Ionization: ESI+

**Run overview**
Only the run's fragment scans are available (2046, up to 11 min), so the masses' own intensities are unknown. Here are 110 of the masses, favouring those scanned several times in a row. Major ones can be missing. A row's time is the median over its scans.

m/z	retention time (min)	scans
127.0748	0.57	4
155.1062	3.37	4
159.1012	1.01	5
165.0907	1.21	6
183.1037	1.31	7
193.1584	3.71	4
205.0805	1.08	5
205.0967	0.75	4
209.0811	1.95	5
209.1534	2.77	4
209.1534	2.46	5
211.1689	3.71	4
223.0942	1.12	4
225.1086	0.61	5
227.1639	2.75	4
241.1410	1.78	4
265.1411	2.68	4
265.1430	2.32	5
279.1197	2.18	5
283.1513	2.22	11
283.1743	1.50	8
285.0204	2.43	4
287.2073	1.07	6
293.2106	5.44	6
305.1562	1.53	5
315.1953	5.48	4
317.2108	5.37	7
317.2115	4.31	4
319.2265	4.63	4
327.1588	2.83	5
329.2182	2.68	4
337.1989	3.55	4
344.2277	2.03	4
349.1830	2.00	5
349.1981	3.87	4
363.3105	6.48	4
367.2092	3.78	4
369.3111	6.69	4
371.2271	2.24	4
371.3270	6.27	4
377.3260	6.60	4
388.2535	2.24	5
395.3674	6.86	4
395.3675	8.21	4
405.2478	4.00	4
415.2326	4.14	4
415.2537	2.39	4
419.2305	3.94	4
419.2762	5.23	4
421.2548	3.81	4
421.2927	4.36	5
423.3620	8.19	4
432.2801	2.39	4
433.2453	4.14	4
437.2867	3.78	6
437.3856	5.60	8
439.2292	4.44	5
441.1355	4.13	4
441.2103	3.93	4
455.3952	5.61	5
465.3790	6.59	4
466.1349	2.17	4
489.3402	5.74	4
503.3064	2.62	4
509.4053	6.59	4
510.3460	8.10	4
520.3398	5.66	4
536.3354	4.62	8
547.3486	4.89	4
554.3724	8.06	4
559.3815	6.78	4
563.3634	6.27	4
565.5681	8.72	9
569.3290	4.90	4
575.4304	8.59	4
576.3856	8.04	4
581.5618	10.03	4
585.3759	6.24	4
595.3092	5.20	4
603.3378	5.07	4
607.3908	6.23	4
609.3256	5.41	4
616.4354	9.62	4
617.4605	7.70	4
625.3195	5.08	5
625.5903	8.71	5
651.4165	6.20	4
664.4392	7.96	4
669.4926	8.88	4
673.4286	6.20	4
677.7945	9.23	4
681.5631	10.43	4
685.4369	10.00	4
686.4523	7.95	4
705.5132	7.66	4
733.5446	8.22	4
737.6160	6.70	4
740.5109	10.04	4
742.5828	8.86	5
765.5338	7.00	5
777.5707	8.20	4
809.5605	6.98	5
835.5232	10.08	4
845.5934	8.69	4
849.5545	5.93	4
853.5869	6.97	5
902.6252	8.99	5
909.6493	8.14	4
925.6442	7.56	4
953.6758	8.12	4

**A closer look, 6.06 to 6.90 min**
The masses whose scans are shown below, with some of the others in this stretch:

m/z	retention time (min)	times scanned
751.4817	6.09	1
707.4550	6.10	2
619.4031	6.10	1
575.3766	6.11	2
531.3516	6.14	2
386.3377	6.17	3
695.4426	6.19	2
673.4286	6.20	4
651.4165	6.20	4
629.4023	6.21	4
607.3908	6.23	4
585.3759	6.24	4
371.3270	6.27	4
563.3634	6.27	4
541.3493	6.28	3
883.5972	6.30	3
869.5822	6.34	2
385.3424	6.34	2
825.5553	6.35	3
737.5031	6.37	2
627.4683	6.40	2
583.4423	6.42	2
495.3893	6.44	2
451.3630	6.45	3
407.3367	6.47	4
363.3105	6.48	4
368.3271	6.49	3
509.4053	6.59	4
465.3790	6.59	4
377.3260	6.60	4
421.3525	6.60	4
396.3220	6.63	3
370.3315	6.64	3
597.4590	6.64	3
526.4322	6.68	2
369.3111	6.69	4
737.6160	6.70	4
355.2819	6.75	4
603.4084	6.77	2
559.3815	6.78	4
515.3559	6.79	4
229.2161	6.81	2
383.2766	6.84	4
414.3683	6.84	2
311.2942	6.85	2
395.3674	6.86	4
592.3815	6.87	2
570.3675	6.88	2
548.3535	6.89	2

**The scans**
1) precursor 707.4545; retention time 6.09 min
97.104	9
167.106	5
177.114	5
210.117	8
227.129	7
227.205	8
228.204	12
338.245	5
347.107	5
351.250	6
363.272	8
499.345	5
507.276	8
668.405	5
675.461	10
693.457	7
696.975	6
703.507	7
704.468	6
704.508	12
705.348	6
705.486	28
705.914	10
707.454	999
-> Tentative composition C34H68NaO13+. This scan alone may not settle the call.

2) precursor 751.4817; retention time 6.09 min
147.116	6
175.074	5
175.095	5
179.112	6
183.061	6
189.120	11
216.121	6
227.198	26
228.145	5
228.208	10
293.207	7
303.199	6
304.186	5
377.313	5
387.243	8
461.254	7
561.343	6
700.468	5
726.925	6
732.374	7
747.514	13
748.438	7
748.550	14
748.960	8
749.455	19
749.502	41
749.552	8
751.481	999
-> Tentative composition C36H72NaO14+. This scan alone may not settle the call.

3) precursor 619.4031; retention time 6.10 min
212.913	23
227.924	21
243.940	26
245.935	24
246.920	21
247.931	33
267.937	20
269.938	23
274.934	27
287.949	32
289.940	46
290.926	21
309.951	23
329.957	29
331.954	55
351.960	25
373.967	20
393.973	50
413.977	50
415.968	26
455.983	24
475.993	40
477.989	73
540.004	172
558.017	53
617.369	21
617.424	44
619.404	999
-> Tentative composition C30H60NaO11+. This scan alone may not settle the call.

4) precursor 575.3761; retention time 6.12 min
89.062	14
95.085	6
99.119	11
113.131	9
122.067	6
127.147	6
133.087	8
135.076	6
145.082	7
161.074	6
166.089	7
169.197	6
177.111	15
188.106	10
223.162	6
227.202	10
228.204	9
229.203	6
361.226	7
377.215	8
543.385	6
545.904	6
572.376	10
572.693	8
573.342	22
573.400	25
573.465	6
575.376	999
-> Tentative composition C28H56NaO10+. This scan alone may not settle the call.

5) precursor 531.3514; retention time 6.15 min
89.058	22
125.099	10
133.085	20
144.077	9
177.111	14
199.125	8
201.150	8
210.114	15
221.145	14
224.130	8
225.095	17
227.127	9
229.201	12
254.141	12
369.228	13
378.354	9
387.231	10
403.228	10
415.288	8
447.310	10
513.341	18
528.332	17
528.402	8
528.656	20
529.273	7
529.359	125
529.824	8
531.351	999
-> Tentative composition C26H52NaO9+. This ion alone may not settle the call.

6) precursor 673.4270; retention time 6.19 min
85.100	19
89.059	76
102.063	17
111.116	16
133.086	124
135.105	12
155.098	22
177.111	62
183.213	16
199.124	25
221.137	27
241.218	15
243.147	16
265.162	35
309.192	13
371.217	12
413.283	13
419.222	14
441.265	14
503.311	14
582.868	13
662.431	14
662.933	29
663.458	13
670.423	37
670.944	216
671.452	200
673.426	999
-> Low-mass fragments fit 133.086 C6H13O3+, 111.116 C8H15+, 89.059 C4H9O2+. Possible markers: 133.086 (polyethylene glycol unit), 89.059 (polyethylene glycol unit).

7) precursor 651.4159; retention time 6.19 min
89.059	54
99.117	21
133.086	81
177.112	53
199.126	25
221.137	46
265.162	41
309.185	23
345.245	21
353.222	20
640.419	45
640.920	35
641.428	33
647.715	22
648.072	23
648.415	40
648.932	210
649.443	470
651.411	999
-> Low-mass fragments fit 133.086 C6H13O3+, 89.059 C4H9O2+. Possible markers: 133.086 (polyethylene glycol unit).

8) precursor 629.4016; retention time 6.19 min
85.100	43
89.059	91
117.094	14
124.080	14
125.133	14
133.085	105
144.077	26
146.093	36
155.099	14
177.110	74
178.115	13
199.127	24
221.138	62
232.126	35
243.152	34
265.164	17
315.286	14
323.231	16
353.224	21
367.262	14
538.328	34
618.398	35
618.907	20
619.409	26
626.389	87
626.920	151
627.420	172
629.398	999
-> Low-mass fragments fit 125.133 C9H17+, 89.059 C4H9O2+. Possible markers: 89.059 (polyethylene glycol unit).

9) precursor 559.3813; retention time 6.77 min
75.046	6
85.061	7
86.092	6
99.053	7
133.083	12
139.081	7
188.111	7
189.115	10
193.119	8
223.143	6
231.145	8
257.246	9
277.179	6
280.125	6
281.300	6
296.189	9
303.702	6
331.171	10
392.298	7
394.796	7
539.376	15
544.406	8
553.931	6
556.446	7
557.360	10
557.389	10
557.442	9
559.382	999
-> Tentative composition C28H56NaO9+. This scan alone may not settle the call.

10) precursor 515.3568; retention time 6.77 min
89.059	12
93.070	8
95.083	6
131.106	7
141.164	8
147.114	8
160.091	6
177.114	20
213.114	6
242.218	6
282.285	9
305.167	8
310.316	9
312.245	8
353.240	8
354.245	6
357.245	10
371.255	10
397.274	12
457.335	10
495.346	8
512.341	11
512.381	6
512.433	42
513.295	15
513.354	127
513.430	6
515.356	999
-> Tentative composition C26H52NaO8+. This scan alone may not settle the call.

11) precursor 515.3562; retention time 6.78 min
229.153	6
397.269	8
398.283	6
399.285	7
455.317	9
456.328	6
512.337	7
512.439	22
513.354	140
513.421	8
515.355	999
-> Tentative composition C26H52NaO8+. This scan alone may not settle the call.

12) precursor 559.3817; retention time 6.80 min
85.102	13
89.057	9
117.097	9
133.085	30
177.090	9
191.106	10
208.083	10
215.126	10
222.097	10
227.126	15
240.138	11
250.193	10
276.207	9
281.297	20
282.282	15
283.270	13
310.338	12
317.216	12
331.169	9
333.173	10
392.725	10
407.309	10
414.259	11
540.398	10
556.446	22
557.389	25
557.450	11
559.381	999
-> Tentative composition C28H56NaO9+. This scan alone may not settle the call.

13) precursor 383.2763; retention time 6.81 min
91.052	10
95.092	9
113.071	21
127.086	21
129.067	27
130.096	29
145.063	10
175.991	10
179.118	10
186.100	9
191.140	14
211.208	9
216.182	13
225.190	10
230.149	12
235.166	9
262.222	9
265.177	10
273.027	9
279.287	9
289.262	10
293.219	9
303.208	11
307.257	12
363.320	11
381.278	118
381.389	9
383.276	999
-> Low-mass fragments fit 113.071 C5H9N2O+.

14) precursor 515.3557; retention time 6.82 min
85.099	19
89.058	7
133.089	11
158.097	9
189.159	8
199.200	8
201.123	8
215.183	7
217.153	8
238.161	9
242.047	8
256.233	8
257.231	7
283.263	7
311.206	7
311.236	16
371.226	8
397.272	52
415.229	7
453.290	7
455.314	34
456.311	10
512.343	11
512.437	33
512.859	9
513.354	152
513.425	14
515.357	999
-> Tentative composition C26H52NaO8+. This scan alone may not settle the call.

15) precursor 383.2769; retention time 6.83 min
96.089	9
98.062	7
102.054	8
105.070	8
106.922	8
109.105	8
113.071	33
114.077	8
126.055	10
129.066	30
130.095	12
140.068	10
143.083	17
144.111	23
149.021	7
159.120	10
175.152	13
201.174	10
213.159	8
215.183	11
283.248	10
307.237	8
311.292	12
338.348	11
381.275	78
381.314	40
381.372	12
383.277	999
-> Low-mass fragments fit 129.066 C5H9N2O2+, 126.055 C6H8NO2+, 113.071 C5H9N2O+, 105.070 C8H9+.

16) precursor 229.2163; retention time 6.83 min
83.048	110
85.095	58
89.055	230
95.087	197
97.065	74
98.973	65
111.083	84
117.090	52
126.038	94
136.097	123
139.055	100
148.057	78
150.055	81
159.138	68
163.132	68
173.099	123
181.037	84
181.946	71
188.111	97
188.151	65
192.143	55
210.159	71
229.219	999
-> Low-mass fragments fit 159.138 C9H19O2+.

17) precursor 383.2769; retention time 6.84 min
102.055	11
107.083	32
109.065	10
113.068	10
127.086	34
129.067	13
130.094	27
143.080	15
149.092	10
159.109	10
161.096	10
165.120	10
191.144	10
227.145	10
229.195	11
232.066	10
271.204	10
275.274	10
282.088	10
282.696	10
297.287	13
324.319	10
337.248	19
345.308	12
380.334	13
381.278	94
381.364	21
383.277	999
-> Low-mass fragments fit 149.092 C5H13N2O3+, 127.086 C6H11N2O+, 109.065 C7H9O+, 102.055 C4H8NO2+.

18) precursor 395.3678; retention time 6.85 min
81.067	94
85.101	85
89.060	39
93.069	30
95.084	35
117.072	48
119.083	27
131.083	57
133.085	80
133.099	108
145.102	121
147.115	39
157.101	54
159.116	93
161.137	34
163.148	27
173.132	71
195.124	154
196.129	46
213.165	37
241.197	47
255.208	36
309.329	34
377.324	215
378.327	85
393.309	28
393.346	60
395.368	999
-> The ion is C29H47+. This scan alone may not settle the call.

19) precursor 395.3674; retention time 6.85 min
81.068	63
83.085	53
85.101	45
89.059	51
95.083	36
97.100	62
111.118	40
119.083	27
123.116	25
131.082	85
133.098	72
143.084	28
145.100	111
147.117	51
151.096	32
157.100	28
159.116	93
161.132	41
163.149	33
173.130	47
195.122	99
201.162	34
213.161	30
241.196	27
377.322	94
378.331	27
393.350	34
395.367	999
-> The ion is C29H47+. This scan alone may not settle the call.

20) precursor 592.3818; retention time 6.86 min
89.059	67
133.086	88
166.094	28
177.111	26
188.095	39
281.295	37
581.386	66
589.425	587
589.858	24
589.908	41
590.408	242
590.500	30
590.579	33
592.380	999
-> Low-mass fragments fit 133.086 C6H13O3+, 89.059 C4H9O2+. Possible markers: 133.086 (polyethylene glycol unit).

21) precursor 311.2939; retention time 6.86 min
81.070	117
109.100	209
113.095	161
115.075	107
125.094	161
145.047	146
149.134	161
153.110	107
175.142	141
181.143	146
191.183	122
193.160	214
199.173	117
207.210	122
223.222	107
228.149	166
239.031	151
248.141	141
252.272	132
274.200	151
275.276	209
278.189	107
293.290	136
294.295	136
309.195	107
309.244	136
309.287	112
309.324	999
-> Tentative composition C20H39O2+.

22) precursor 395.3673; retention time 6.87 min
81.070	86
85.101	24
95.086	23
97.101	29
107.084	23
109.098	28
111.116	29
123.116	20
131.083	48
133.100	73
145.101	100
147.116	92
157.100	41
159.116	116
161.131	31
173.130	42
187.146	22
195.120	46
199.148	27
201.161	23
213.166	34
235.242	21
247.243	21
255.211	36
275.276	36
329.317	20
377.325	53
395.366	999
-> The ion is C29H47+. This scan alone may not settle the call. Confidence 0.93.
Assigned peaks:
- 395.366: C29H47+ (precursor)
- 255.211: C19H27+
- 235.242: C17H31+
- 199.148: C15H19+
- 159.116: C12H15+
- 157.100: C12H13+
- 147.116: C11H15+
- 145.101: C11H13+
- 123.116: C9H15+
- 111.116: C8H15+
- 97.101: C7H13+
- 95.086: C7H11+
- 85.101: C6H13+
- 81.070: C6H9+

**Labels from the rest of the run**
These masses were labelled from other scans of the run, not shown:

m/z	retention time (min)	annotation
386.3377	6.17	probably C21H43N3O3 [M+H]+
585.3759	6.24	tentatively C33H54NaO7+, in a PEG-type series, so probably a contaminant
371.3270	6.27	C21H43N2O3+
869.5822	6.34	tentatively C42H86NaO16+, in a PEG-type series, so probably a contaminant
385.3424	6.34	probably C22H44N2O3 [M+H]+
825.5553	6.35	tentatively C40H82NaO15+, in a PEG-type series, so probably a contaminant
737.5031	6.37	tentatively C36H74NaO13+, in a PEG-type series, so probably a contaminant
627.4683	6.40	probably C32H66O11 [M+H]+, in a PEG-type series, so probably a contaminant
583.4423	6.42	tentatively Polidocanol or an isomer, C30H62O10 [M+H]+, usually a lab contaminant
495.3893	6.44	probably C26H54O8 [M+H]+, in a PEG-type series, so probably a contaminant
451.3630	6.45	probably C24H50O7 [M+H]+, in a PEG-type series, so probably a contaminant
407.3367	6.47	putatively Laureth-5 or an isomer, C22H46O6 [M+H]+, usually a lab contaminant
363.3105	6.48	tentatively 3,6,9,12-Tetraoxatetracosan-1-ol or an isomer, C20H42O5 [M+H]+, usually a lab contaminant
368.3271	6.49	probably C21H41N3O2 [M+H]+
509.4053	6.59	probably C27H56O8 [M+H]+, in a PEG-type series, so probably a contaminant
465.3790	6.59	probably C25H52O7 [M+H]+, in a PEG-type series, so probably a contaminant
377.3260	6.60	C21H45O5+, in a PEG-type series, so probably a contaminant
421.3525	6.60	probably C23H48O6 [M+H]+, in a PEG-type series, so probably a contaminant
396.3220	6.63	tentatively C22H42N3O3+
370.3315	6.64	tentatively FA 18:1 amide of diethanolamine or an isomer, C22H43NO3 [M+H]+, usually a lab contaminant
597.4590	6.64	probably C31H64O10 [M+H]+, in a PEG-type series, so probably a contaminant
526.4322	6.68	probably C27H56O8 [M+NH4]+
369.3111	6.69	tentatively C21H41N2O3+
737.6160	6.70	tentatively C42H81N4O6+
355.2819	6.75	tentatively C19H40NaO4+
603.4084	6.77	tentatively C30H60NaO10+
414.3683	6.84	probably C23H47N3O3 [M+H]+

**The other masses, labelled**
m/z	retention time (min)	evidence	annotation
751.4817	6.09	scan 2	tentatively C36H72NaO14+
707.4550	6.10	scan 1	tentatively C34H68NaO13+
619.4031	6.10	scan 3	tentatively C30H60NaO11+
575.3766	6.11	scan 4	tentatively C28H56NaO10+
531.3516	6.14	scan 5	tentatively C26H52NaO9+
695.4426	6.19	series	probably a PEG-type polymer or detergent, in a series with steps of C2H4O
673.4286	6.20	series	probably a PEG-type polymer or detergent, in a series with steps of C2H4O
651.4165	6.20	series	probably a PEG-type polymer or detergent, in a series with steps of C2H4O
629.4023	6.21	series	probably a PEG-type polymer or detergent, in a series with steps of C2H4O
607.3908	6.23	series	probably a PEG-type polymer or detergent, in a series with steps of C2H4O
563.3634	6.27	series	probably a PEG-type polymer or detergent, in a series with steps of C2H4O
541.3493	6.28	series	probably a PEG-type polymer or detergent, in a series with steps of C2H4O
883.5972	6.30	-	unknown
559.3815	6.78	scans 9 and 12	tentatively C28H56NaO9+
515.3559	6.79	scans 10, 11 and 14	tentatively C26H52NaO8+
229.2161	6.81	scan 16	unknown
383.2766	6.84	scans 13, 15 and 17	unknown
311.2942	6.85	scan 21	tentatively C20H39O2+
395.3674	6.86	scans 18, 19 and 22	probably C29H47+
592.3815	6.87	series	probably a PEG-type polymer or detergent, in a series with steps of C2H4O
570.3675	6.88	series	probably a PEG-type polymer or detergent, in a series with steps of C2H4O
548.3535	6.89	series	probably a PEG-type polymer or detergent, in a series with steps of C2H4O